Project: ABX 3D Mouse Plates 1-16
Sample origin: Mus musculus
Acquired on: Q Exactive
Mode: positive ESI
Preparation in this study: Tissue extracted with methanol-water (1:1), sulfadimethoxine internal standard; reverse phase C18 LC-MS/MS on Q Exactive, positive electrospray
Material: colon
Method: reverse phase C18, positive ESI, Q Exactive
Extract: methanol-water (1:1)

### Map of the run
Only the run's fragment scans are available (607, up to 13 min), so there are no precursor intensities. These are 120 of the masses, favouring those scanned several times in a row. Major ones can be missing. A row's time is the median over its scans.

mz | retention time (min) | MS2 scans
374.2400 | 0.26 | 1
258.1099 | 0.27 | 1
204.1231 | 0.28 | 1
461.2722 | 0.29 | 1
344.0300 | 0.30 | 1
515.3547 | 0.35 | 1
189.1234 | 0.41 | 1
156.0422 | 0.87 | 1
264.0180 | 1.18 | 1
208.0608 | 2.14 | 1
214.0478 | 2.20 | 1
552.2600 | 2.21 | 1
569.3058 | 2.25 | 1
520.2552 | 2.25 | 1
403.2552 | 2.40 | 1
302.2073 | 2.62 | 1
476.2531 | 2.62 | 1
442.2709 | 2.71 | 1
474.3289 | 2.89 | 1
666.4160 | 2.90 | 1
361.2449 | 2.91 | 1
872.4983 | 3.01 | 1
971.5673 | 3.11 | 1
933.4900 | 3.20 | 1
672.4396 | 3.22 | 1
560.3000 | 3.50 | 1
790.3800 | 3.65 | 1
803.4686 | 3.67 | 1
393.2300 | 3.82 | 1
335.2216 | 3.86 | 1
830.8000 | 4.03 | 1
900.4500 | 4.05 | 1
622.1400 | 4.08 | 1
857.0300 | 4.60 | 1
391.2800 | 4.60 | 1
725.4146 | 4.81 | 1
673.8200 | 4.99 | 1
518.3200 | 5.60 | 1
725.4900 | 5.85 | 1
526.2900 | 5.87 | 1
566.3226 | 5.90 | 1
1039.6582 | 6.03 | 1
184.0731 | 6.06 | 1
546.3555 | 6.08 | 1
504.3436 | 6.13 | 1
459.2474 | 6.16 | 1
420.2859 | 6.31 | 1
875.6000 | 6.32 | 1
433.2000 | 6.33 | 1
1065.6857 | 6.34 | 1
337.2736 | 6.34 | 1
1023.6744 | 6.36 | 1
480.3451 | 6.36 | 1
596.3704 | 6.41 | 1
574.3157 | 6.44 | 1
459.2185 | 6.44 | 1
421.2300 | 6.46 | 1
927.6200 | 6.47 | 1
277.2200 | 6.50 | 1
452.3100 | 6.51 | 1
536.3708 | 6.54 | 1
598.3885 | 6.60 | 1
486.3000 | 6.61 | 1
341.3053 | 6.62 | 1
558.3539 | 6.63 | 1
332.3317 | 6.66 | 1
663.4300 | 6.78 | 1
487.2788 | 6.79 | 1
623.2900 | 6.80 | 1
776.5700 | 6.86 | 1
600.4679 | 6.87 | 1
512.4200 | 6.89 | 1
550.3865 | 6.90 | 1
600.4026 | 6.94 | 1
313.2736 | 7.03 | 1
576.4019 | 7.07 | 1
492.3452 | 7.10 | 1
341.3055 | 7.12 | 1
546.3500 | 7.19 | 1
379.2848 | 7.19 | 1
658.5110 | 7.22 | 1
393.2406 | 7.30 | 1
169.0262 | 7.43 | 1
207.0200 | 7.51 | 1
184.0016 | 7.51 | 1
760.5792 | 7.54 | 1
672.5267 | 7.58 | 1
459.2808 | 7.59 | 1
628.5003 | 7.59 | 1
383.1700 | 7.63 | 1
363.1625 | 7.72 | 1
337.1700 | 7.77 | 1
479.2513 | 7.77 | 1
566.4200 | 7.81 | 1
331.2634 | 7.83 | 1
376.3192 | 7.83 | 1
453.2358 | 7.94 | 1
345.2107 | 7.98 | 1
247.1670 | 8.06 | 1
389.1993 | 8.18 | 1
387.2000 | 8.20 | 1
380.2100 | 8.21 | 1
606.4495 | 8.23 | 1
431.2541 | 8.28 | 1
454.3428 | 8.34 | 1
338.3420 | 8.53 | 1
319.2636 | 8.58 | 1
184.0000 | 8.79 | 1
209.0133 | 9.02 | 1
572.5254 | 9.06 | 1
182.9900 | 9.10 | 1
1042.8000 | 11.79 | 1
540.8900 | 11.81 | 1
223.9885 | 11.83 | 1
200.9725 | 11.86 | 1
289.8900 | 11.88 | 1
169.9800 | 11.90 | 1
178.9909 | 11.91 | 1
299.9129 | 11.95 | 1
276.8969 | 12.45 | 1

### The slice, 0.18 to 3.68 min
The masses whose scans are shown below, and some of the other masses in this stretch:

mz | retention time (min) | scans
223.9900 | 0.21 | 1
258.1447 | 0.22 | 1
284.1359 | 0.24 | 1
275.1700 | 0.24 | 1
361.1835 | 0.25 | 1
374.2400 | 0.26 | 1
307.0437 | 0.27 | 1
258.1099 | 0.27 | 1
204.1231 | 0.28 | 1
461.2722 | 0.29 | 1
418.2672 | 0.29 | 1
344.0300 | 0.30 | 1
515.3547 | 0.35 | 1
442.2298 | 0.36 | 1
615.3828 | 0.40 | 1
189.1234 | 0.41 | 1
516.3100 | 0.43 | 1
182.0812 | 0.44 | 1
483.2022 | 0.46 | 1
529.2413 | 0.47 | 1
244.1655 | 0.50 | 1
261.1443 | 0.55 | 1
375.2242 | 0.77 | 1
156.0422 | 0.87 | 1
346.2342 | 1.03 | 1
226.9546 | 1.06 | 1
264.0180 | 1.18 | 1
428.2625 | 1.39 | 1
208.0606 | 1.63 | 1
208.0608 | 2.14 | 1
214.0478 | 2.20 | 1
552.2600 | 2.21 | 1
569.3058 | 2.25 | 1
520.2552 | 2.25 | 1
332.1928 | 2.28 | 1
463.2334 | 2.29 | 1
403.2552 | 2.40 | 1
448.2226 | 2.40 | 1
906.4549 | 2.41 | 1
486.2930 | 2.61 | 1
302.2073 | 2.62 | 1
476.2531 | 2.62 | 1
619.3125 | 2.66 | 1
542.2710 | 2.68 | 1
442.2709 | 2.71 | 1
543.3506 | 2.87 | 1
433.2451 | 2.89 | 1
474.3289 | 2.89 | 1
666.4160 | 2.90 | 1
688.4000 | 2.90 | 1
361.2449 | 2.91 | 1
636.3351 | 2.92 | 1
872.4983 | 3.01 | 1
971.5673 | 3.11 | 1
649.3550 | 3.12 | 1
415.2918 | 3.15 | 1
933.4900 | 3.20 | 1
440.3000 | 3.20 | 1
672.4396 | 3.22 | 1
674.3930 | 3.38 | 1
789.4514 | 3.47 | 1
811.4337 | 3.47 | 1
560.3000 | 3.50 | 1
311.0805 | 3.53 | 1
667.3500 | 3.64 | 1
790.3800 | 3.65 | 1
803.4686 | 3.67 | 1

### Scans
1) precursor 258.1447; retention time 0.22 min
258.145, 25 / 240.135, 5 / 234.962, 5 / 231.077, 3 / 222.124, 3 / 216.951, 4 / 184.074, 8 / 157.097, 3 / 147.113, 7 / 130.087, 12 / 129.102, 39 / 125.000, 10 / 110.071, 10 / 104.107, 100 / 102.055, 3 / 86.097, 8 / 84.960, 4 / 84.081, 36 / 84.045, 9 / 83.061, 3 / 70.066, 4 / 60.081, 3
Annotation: Tentative composition C11H20N3O4+.
Peak assignments:
- 84.045 C4H6NO+
- 84.081 C5H10N+
- 86.097 C5H12N+
- 104.107 C5H14NO+
- 110.071 C5H8N3+
- 129.102 C6H13N2O+
- 130.087 C6H12NO2+
- 147.113 C6H15N2O2+
- 240.135 C11H18N3O3+ loss of H2O
- 258.145 C11H20N3O4+ (precursor)

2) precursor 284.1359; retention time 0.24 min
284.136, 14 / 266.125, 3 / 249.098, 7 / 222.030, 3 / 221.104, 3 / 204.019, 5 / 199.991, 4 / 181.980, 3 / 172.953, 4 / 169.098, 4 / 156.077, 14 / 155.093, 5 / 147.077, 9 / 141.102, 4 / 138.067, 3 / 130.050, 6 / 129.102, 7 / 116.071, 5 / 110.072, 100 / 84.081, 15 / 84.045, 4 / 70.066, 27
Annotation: Ion C11H18N5O4+, likely [M+H]+ of C11H17N5O4; structure open.
Peak assignments:
- 70.066 C4H8N+
- 84.045 C4H6NO+
- 84.081 C5H10N+
- 110.072 C5H8N3+
- 116.071 C5H10NO2+
- 129.102 C6H13N2O+
- 130.050 C5H8NO3+
- 141.102 C7H13N2O+
- 147.077 C5H11N2O3+
- 155.093 C6H11N4O+
- 156.077 C6H10N3O2+
- 169.098 C8H13N2O2+
- 249.098 C11H13N4O3+ loss of H2O + NH3
- 284.136 C11H18N5O4+ (precursor)
Chance of each structure for C11H17N5O4 [M+H]+:
- Histidylglutamine, NC(=O)CCC(NC(=O)C(N)Cc1c[nH]cn1)C(=O)O (0.11)
- glutaminylhistidine, NC(=O)CCC(N)C(=O)NC(Cc1cnc[nH]1)C(=O)O (0.05)
- none of these (0.84)

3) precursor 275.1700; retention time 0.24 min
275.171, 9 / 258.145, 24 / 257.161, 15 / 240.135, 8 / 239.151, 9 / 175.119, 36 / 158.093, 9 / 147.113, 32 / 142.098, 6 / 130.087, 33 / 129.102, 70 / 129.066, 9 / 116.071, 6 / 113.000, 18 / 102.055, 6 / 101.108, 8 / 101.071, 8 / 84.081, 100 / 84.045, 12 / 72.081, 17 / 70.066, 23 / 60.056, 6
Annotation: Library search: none. No formula scored well. Mass differences fit NH3 to 258.145. Fragments with one fitting formula: 158.093 C6H12N3O2+, 147.113 C6H15N2O2+, 142.098 C6H12N3O+, 130.087 C6H12NO2+, 129.102 C6H13N2O+, 129.066 C5H9N2O2+, 116.071 C5H10NO2+, 102.055 C4H8NO2+, 101.108 C5H13N2+, 101.071 C4H9N2O+, 84.081 C5H10N+, 84.045 C4H6NO+, 72.081 C4H10N+, 70.066 C4H8N+.

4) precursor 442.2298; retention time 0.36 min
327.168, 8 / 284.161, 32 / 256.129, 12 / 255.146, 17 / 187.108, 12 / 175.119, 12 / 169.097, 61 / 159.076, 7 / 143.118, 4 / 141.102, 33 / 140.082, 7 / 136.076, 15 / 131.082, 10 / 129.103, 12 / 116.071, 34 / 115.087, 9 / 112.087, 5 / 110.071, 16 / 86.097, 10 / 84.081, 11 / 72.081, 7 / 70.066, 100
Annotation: Ion C19H32N5O7+, likely [M+H]+ of C19H31N5O7; structure open.
Peak assignments:
- 70.066 C4H8N+
- 72.081 C4H10N+
- 84.081 C5H10N+
- 86.097 C5H12N+
- 110.071 C5H8N3+
- 112.087 C5H10N3+
- 115.087 C5H11N2O+
- 116.071 C5H10NO2+
- 129.103 C6H13N2O+
- 131.082 C5H11N2O2+
- 136.076 C8H10NO+
- 140.082 C6H10N3O+
- 141.102 C7H13N2O+
- 143.118 C7H15N2O+
- 159.076 C6H11N2O3+
- 169.097 C8H13N2O2+
- 175.119 C6H15N4O2+
- 187.108 C8H15N2O3+
- 255.146 C11H19N4O3+
- 284.161 C13H22N3O4+
Chance of each structure for C19H31N5O7 [M+H]+:
- CC(NC(=O)C1CCCN1C(=O)C(C)NC(=O)C(N)CO)C(=O)N1CCCC1C(=O)O (in silico) (0.18)
- none of these (0.82)

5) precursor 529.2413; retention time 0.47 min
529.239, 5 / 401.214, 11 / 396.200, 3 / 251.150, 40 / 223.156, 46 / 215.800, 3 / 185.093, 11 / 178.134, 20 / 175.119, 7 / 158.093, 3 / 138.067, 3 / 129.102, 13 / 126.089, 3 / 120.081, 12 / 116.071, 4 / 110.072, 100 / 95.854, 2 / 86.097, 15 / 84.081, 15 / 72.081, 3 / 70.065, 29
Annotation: Tentative composition C25H33N6O7+. Another ion of the same compound would help confirm this.
Peak assignments:
- 70.065 C4H8N+
- 84.081 C5H10N+
- 86.097 C5H12N+
- 110.072 C5H8N3+
- 120.081 C8H10N+
- 129.102 C6H13N2O+
- 175.119 C6H15N4O2+
- 178.134 C10H16N3+
- 185.093 C8H13N2O3+
- 223.156 C11H19N4O+
- 529.239 C25H33N6O7+ (precursor)

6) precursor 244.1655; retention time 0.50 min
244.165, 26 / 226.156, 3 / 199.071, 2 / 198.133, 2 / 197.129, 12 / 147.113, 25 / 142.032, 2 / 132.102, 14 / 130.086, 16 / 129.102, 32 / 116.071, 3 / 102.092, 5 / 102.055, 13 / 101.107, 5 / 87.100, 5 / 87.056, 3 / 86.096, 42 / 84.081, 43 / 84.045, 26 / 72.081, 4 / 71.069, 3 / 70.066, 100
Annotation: Composition C11H22N3O3+; not identified further. Possibly formed in the source.
Peak assignments:
- 70.066 C4H8N+
- 84.045 C4H6NO+
- 84.081 C5H10N+
- 86.096 C5H12N+
- 101.107 C5H13N2+
- 102.055 C4H8NO2+
- 102.092 C5H12NO+
- 129.102 C6H13N2O+
- 130.086 C6H12NO2+
- 132.102 C6H14NO2+
- 147.113 C6H15N2O2+ loss of C5H7NO
- 197.129 C10H17N2O2+ loss of CH5NO
- 244.165 C11H22N3O3+ (precursor)

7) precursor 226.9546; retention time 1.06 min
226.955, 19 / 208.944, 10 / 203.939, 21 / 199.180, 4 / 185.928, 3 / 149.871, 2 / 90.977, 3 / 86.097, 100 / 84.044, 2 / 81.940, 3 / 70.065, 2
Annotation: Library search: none. No formula scored well. Mass differences fit H2O to 208.944.

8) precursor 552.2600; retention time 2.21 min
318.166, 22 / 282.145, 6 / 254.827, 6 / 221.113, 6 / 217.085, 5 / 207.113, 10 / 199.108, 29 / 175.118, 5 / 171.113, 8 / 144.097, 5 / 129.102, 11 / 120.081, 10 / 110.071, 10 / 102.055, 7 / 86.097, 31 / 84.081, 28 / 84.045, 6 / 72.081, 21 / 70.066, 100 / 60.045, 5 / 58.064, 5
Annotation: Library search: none. No formula scored well. Fragments with one fitting formula: 171.113 C8H15N2O2+, 129.102 C6H13N2O+, 120.081 C8H10N+, 110.071 C5H8N3+, 102.055 C4H8NO2+, 86.097 C5H12N+, 84.081 C5H10N+, 84.045 C4H6NO+, 72.081 C4H10N+, 70.066 C4H8N+, 60.045 C2H6NO+.

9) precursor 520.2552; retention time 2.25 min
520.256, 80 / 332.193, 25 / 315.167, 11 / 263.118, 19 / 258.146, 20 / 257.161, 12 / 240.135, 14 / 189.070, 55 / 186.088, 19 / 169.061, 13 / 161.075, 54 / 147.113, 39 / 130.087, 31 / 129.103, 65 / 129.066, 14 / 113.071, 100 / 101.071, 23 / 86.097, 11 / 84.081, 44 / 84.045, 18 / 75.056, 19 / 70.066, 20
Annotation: Ion C20H38N7O7S+, likely [M+H]+ of C20H37N7O7S; structure open.
Peak assignments:
- 70.066 C4H8N+
- 75.056 C2H7N2O+
- 84.045 C4H6NO+
- 84.081 C5H10N+
- 86.097 C5H12N+
- 101.071 C4H9N2O+
- 113.071 C5H9N2O+
- 129.066 C5H9N2O2+
- 129.103 C6H13N2O+
- 130.087 C6H12NO2+
- 147.113 C6H15N2O2+
- 161.075 C6H13N2OS+
- 169.061 C7H9N2O3+
- 186.088 C7H12N3O3+
- 240.135 C11H18N3O3+
- 257.161 C11H21N4O3+
- 315.167 C13H23N4O5+
- 332.193 C13H26N5O5+
- 520.256 C20H38N7O7S+ (precursor)
Chance of each structure for C20H37N7O7S [M+H]+:
- CSCCC(NC(=O)CN)C(=O)NCC(=O)NC(CCC(N)=O)C(=O)NC(CCCCN)C(=O)O (in silico) (0.21)
- none of these (0.79)

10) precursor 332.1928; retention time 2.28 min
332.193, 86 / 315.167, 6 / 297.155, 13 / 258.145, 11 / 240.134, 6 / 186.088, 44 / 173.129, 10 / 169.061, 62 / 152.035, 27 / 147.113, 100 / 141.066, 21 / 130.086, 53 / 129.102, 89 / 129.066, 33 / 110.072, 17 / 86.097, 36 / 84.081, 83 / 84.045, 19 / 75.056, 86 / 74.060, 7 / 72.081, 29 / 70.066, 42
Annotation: Composition C13H26N5O5+; not identified further. Likely class: Polypeptides.
Peak assignments:
- 70.066 C4H8N+
- 72.081 C4H10N+
- 74.060 C3H8NO+
- 75.056 C2H7N2O+
- 84.045 C4H6NO+
- 84.081 C5H10N+
- 86.097 C5H12N+
- 110.072 C5H8N3+
- 129.066 C5H9N2O2+
- 129.102 C6H13N2O+
- 130.086 C6H12NO2+
- 141.066 C6H9N2O2+
- 147.113 C6H15N2O2+
- 152.035 C7H6NO3+
- 169.061 C7H9N2O3+
- 173.129 C8H17N2O2+
- 186.088 C7H12N3O3+
- 240.134 C11H18N3O3+ loss of C2H8N2O2
- 258.145 C11H20N3O4+ loss of C2H6N2O
- 297.155 C13H21N4O4+ loss of H2O + NH3
- 315.167 C13H23N4O5+ loss of NH3
- 332.193 C13H26N5O5+ (precursor)

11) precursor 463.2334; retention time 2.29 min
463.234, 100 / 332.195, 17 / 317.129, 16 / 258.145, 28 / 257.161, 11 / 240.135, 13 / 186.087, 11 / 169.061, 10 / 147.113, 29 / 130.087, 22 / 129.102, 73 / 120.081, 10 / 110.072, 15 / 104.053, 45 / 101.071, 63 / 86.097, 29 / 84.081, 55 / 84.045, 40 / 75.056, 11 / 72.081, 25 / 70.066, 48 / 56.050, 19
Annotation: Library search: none. Formula candidates: C18H35N6O6S+ 0.45; C26H31N4O4+ 0.24. Fragments with one fitting formula: 169.061 C7H9N2O3+, 147.113 C6H15N2O2+, 130.087 C6H12NO2+, 129.102 C6H13N2O+, 120.081 C8H10N+, 110.072 C5H8N3+, 101.071 C4H9N2O+, 86.097 C5H12N+, 84.081 C5H10N+, 84.045 C4H6NO+, 75.056 C2H7N2O+, 72.081 C4H10N+, 70.066 C4H8N+, 56.050 C3H6N+.

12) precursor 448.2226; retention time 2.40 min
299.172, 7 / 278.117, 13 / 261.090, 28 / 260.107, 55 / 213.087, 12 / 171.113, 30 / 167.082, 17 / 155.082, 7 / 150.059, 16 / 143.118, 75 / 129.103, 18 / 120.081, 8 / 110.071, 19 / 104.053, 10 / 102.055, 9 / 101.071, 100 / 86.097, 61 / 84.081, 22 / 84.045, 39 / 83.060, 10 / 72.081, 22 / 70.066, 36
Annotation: Ion C18H34N5O6S+, likely [M+H]+ of C18H33N5O6S; structure open.
Peak assignments:
- 70.066 C4H8N+
- 72.081 C4H10N+
- 83.060 C4H7N2+
- 84.045 C4H6NO+
- 84.081 C5H10N+
- 86.097 C5H12N+
- 101.071 C4H9N2O+
- 102.055 C4H8NO2+
- 104.053 C4H10NS+
- 110.071 C5H8N3+
- 120.081 C8H10N+
- 129.103 C6H13N2O+
- 143.118 C7H15N2O+
- 150.059 C5H12NO2S+
- 155.082 C7H11N2O2+
- 167.082 C8H11N2O2+
- 171.113 C8H15N2O2+
- 213.087 C9H13N2O4+
- 260.107 C10H18N3O3S+
- 261.090 C10H17N2O4S+
- 278.117 C10H20N3O4S+
- 299.172 C13H23N4O4+
Chance of each structure for C18H33N5O6S [M+H]+:
- CSCCC(NC(=O)C(CCC(N)=O)NC(=O)C(CC(C)C)NC(=O)CN)C(=O)O (in silico) (0.11)
- none of these (0.89)

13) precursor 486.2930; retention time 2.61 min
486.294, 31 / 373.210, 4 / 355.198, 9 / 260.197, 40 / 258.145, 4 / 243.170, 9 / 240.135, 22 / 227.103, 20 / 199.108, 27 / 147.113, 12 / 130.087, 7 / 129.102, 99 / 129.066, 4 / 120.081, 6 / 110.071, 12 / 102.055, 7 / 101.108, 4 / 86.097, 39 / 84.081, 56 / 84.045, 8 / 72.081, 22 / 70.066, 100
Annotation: Ion C22H40N5O7+, likely [M+H]+ of C22H39N5O7; structure open. Likely class: Polypeptides.
Peak assignments:
- 70.066 C4H8N+
- 72.081 C4H10N+
- 84.045 C4H6NO+
- 84.081 C5H10N+
- 86.097 C5H12N+
- 102.055 C4H8NO2+
- 110.071 C5H8N3+
- 120.081 C8H10N+
- 129.102 C6H13N2O+
- 130.087 C6H12NO2+
- 147.113 C6H15N2O2+
- 199.108 C9H15N2O3+
- 227.103 C10H15N2O4+
- 240.135 C11H18N3O3+
- 243.170 C12H23N2O3+
- 258.145 C11H20N3O4+
- 260.197 C12H26N3O3+
- 355.198 C16H27N4O5+
- 486.294 C22H40N5O7+ (precursor)
Chance of each structure for C22H39N5O7 [M+H]+:
- CCC(C)C(NC(=O)C(CCCCN)NC(=O)C(CCC(=O)O)NC(=O)C1CCCN1)C(=O)O (in silico) (0.07)
- CC(C)CC(NC(=O)C(CCCCN)NC(=O)C(CCC(=O)O)NC(=O)C1CCCN1)C(=O)O (in silico) (0.05)
- none of these (0.88)

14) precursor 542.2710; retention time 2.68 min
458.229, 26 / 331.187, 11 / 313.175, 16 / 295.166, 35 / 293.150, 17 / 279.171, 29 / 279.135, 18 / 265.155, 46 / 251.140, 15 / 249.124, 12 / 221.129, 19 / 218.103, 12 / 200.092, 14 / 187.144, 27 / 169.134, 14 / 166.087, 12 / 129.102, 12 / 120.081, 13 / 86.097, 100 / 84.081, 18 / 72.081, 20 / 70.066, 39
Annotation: Ion C25H40N3O10+, likely [M+H]+ of C25H39N3O10; structure open. Likely class: Carboxylic acids and derivatives.
Peak assignments:
- 70.066 C4H8N+
- 72.081 C4H10N+
- 84.081 C5H10N+
- 86.097 C5H12N+
- 120.081 C8H10N+
- 129.102 C6H13N2O+
- 166.087 C9H12NO2+
- 169.134 C9H17N2O+
- 187.144 C9H19N2O2+
- 200.092 C9H14NO4+
- 218.103 C9H16NO5+
- 221.129 C12H17N2O2+
- 249.124 C13H17N2O3+
- 251.140 C13H19N2O3+
- 265.155 C14H21N2O3+
- 279.135 C14H19N2O4+
- 279.171 C15H23N2O3+
- 293.150 C15H21N2O4+
- 295.166 C15H23N2O4+
- 313.175 C15H25N2O5+
- 331.187 C15H27N2O6+
- 458.229 C24H32N3O6+
Chance of each structure for C25H39N3O10 [M+H]+:
- CC(C)CC(NC(=O)C(NCC(=O)C(O)C(O)C(O)CO)C(C)O)C(=O)NC(Cc1ccccc1)C(=O)O (in silico) (0.16)
- CCC(C)C(NC(=O)C(NCC(=O)C(O)C(O)C(O)CO)C(C)O)C(=O)NC(Cc1ccccc1)C(=O)O (in silico) (0.03)
- none of these (0.81)

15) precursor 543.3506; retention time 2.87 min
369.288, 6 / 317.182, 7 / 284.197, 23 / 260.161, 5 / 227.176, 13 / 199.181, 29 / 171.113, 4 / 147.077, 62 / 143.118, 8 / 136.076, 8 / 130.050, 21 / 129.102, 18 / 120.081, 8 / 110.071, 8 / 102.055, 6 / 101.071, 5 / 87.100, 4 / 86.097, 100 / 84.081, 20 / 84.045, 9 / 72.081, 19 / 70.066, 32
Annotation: Ion C25H47N6O7+, likely [M+H]+ of C25H46N6O7; structure open.
Peak assignments:
- 70.066 C4H8N+
- 72.081 C4H10N+
- 84.045 C4H6NO+
- 84.081 C5H10N+
- 86.097 C5H12N+
- 101.071 C4H9N2O+
- 102.055 C4H8NO2+
- 110.071 C5H8N3+
- 120.081 C8H10N+
- 129.102 C6H13N2O+
- 130.050 C5H8NO3+
- 136.076 C8H10NO+
- 143.118 C7H15N2O+
- 147.077 C5H11N2O3+
- 171.113 C8H15N2O2+
- 199.181 C11H23N2O+
- 227.176 C12H23N2O2+
- 260.161 C11H22N3O4+
- 284.197 C14H26N3O3+
- 317.182 C13H25N4O5+

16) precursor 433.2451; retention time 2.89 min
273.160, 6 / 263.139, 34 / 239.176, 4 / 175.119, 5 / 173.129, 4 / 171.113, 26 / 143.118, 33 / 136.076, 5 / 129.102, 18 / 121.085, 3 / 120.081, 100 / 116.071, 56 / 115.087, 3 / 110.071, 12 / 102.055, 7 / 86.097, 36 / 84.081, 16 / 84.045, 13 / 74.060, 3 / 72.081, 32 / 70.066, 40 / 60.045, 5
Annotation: Ion C22H33N4O5+, likely [M+H]+ of C22H32N4O5; structure open.
Peak assignments:
- 60.045 C2H6NO+
- 70.066 C4H8N+
- 72.081 C4H10N+
- 84.045 C4H6NO+
- 84.081 C5H10N+
- 86.097 C5H12N+
- 102.055 C4H8NO2+
- 110.071 C5H8N3+
- 116.071 C5H10NO2+
- 120.081 C8H10N+
- 129.102 C6H13N2O+
- 136.076 C8H10NO+
- 143.118 C7H15N2O+
- 171.113 C8H15N2O2+
- 173.129 C8H17N2O2+
- 175.119 C6H15N4O2+
- 239.176 C13H23N2O2+
- 263.139 C14H19N2O3+
- 273.160 C16H21N2O2+
Chance of each structure for C22H32N4O5 [M+H]+:
- CC(N)C(=O)NC(C(=O)NC(Cc1ccccc1)C(=O)N1CCCC1C(=O)O)C(C)C (in silico) (0.14)
- none of these (0.86)

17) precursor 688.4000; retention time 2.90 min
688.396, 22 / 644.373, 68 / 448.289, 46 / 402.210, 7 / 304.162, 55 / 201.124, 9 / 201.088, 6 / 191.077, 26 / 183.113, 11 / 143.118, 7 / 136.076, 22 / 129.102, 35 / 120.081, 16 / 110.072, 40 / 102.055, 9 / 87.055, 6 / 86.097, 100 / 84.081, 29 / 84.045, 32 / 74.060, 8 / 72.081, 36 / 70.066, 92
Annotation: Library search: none. No formula scored well. Fragments with one fitting formula: 143.118 C7H15N2O+, 136.076 C8H10NO+, 129.102 C6H13N2O+, 120.081 C8H10N+, 110.072 C5H8N3+, 102.055 C4H8NO2+, 87.055 C3H7N2O+, 86.097 C5H12N+, 84.081 C5H10N+, 84.045 C4H6NO+, 74.060 C3H8NO+, 72.081 C4H10N+, 70.066 C4H8N+.

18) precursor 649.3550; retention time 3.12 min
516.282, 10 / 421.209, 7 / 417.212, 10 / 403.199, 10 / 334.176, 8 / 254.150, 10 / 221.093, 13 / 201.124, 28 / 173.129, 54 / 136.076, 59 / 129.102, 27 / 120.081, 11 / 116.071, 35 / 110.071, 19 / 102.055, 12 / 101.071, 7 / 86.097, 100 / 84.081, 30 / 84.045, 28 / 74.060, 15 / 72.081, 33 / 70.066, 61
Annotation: Ion C31H49N6O9+, likely [M+H]+ of C31H48N6O9; structure open.
Peak assignments:
- 70.066 C4H8N+
- 72.081 C4H10N+
- 74.060 C3H8NO+
- 84.045 C4H6NO+
- 84.081 C5H10N+
- 86.097 C5H12N+
- 101.071 C4H9N2O+
- 102.055 C4H8NO2+
- 110.071 C5H8N3+
- 116.071 C5H10NO2+
- 120.081 C8H10N+
- 129.102 C6H13N2O+
- 136.076 C8H10NO+
- 173.129 C8H17N2O2+
- 201.124 C9H17N2O3+
- 221.093 C11H13N2O3+
- 254.150 C12H20N3O3+
- 334.176 C17H24N3O4+
- 403.199 C20H27N4O5+
- 421.209 C20H29N4O6+
- 516.282 C26H38N5O6+

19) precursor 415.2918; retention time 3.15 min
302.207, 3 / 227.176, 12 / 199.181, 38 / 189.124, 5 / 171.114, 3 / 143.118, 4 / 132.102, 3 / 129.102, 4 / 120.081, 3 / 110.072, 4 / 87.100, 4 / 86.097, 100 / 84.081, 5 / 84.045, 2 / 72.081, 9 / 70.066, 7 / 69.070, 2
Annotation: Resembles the [M+H]+ spectrum of isoleucylisoleucyllysine (CCC(C)C(N)C(=O)NC(C(=O)NC(CCCCN)C(=O)O)C(C)CC, m/z 373.2809); the precursor differs by +C2H2O. Likely C20H38N4O5, observed as [M+H]+. The scaffold is a hypothesis.
Peak assignments:
- 70.066 C4H8N+
- 72.081 C4H10N+
- 84.045 C4H6NO+
- 84.081 C5H10N+
- 86.097 C5H12N+
- 110.072 C5H8N3+
- 120.081 C8H10N+
- 129.102 C6H13N2O+
- 143.118 C7H15N2O+
- 171.114 C8H15N2O2+
- 189.124 C8H17N2O3+
- 199.181 C11H23N2O+
- 227.176 C12H23N2O2+
- 302.207 C14H28N3O4+

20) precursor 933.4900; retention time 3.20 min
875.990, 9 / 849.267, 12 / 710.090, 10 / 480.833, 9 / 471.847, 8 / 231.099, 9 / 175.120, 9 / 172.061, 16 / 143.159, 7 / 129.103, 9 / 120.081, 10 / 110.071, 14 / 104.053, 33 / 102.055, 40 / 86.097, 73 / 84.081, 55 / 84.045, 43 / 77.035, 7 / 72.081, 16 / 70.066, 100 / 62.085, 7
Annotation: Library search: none. No formula scored well. Fragments with one fitting formula: 120.081 C8H10N+, 110.071 C5H8N3+, 102.055 C4H8NO2+, 86.097 C5H12N+, 84.081 C5H10N+, 84.045 C4H6NO+, 72.081 C4H10N+, 70.066 C4H8N+.

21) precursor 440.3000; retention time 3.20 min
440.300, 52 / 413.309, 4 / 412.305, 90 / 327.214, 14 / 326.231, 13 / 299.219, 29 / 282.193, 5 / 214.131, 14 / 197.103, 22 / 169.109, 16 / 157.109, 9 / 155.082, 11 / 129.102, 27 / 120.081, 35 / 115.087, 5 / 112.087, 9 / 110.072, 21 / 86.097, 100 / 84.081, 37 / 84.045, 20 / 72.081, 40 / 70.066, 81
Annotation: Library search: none. No formula scored well. Mass differences fit CO to 412.305. Fragments with one fitting formula: 169.109 C7H13N4O+, 157.109 C6H13N4O+, 155.082 C7H11N2O2+, 129.102 C6H13N2O+, 120.081 C8H10N+, 115.087 C5H11N2O+, 112.087 C5H10N3+, 86.097 C5H12N+, 84.081 C5H10N+, 84.045 C4H6NO+, 72.081 C4H10N+, 70.066 C4H8N+.

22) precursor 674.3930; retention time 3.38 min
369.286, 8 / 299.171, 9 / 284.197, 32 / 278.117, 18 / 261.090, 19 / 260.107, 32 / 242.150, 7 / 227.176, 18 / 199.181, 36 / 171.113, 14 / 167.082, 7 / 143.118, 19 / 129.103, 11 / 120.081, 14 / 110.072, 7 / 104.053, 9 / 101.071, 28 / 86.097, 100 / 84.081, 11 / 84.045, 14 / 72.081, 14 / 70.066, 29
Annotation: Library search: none. No formula scored well. Fragments with one fitting formula: 171.113 C8H15N2O2+, 167.082 C8H11N2O2+, 143.118 C7H15N2O+, 129.103 C6H13N2O+, 120.081 C8H10N+, 110.072 C5H8N3+, 101.071 C4H9N2O+, 86.097 C5H12N+, 84.081 C5H10N+, 84.045 C4H6NO+, 72.081 C4H10N+, 70.066 C4H8N+.

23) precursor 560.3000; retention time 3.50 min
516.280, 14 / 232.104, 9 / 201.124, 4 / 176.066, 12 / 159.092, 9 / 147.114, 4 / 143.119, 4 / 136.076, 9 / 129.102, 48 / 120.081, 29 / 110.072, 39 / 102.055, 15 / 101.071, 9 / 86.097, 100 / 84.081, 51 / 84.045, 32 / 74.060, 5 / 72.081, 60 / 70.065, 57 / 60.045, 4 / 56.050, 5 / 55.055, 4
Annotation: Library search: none. Formula candidates: C26H46N3O8S+ 0.68. If right, neutral C26H45N3O8S, [M+H]+. Assuming C26H46N3O8S+: assigned product ions: 176.066 C5H10N3O4+, 159.092 C10H11N2+, 143.119 C7H15N2O+, 136.076 C8H10NO+, 129.102 C6H13N2O+, 120.081 C8H10N+, 110.072 C5H8N3+, 102.055 C4H8NO2+, 101.071 C4H9N2O+, 86.097 C5H12N+, 84.081 C5H10N+, 84.045 C4H6NO+, 74.060 C3H8NO+, 72.081 C4H10N+, 70.065 C4H8N+, 60.045 C2H6NO+, 56.050 C3H6N+, 55.055 C4H7+.

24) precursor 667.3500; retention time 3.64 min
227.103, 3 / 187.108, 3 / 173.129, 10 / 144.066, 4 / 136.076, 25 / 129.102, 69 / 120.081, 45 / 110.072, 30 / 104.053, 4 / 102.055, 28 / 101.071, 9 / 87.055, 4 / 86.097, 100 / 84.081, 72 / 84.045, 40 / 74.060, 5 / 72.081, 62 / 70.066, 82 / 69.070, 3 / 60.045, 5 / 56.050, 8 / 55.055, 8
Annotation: Tentative composition C31H51N6O8S+. A better scan would help confirm this.
Peak assignments:
- 55.055 C4H7+
- 56.050 C3H6N+
- 60.045 C2H6NO+
- 70.066 C4H8N+
- 72.081 C4H10N+
- 74.060 C3H8NO+
- 84.045 C4H6NO+
- 84.081 C5H10N+
- 86.097 C5H12N+
- 101.071 C4H9N2O+
- 102.055 C4H8NO2+
- 110.072 C5H8N3+
- 120.081 C8H10N+
- 129.102 C6H13N2O+
- 136.076 C8H10NO+
- 144.066 C6H10NO3+
- 173.129 C8H17N2O2+

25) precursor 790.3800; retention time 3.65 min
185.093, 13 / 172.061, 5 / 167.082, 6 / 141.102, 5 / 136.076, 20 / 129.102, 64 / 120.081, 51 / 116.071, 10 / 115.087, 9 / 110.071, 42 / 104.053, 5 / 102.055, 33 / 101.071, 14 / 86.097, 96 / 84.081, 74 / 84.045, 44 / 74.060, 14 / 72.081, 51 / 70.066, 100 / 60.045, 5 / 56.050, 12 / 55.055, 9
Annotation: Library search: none. No formula scored well. Fragments with one fitting formula: 167.082 C8H11N2O2+, 141.102 C7H13N2O+, 136.076 C8H10NO+, 129.102 C6H13N2O+, 120.081 C8H10N+, 116.071 C5H10NO2+, 115.087 C5H11N2O+, 110.071 C5H8N3+, 102.055 C4H8NO2+, 101.071 C4H9N2O+, 86.097 C5H12N+, 84.081 C5H10N+, 84.045 C4H6NO+, 74.060 C3H8NO+, 72.081 C4H10N+, 70.066 C4H8N+, 60.045 C2H6NO+, 56.050 C3H6N+, 55.055 C4H7+.

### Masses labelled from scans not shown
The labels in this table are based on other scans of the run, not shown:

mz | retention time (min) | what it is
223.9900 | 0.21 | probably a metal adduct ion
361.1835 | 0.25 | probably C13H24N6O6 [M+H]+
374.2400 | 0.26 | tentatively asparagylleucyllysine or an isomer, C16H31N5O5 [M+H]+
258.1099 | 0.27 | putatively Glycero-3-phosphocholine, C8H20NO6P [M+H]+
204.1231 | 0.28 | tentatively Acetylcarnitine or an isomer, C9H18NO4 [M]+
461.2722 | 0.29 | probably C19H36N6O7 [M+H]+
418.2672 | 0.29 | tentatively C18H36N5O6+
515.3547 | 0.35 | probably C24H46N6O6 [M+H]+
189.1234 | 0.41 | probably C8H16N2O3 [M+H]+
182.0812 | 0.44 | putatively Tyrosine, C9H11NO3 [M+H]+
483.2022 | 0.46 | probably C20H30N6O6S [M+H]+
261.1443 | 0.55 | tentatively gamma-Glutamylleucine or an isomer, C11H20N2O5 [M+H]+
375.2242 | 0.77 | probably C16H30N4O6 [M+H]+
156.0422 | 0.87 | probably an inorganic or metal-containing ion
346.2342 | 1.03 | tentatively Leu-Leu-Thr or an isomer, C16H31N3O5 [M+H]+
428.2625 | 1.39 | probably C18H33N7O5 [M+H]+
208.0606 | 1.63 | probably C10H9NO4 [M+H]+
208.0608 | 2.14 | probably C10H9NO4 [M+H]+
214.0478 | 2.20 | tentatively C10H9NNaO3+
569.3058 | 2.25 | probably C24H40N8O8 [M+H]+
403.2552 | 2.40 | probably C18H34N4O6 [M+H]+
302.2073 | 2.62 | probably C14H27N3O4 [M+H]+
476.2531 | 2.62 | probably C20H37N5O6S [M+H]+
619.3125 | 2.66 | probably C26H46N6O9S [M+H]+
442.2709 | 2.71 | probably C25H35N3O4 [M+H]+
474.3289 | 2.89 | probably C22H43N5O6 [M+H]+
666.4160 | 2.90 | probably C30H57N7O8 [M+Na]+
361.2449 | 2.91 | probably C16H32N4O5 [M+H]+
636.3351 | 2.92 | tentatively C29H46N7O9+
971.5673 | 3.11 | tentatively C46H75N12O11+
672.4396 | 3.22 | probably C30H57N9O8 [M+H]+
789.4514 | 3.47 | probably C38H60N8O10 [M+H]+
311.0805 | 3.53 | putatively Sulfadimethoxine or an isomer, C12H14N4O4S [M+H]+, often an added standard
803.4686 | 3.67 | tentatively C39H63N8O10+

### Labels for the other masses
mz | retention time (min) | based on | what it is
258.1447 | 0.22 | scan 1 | tentatively C11H20N3O4+
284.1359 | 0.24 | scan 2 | probably C11H17N5O4 [M+H]+
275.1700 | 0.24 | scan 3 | not assigned
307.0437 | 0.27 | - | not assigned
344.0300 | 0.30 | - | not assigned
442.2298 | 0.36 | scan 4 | probably C19H31N5O7 [M+H]+
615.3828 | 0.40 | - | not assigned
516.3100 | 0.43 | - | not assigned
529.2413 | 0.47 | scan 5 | tentatively C25H33N6O7+
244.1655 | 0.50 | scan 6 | C11H22N3O3+
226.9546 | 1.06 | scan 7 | not assigned
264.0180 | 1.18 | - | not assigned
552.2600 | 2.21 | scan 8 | not assigned
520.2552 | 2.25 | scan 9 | probably C20H37N7O7S [M+H]+
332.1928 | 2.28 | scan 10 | C13H26N5O5+
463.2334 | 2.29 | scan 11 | not assigned
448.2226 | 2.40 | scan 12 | probably C18H33N5O6S [M+H]+
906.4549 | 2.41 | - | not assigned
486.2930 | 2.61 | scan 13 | probably C22H39N5O7 [M+H]+
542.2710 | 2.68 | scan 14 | probably C25H39N3O10 [M+H]+
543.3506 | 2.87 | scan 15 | probably C25H46N6O7 [M+H]+
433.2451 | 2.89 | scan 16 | probably C22H32N4O5 [M+H]+
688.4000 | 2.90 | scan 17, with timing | probably [M+2Na-H]+ of the molecule that gives 666.4160 (C30H57N7O8)
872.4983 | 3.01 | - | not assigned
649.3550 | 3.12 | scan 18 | probably C31H48N6O9 [M+H]+
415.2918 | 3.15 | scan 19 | probably C20H38N4O5 [M+H]+
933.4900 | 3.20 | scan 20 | not assigned
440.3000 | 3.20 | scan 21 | not assigned
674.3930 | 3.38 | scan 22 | not assigned
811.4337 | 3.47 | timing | probably [M+Na]+ of the molecule that gives 789.4514 (C38H60N8O10)
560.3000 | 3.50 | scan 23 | not assigned
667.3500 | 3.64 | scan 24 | tentatively C31H51N6O8S+
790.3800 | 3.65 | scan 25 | not assigned

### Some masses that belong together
- At 2.90 min, 2 masses probably come from one molecule, C30H57N7O8: 666.4160 [M+Na]+ and 688.4000 [M+2Na-H]+.
- At 3.47 min, 2 masses probably come from one molecule, C38H60N8O10: 789.4514 [M+H]+ and 811.4337 [M+Na]+.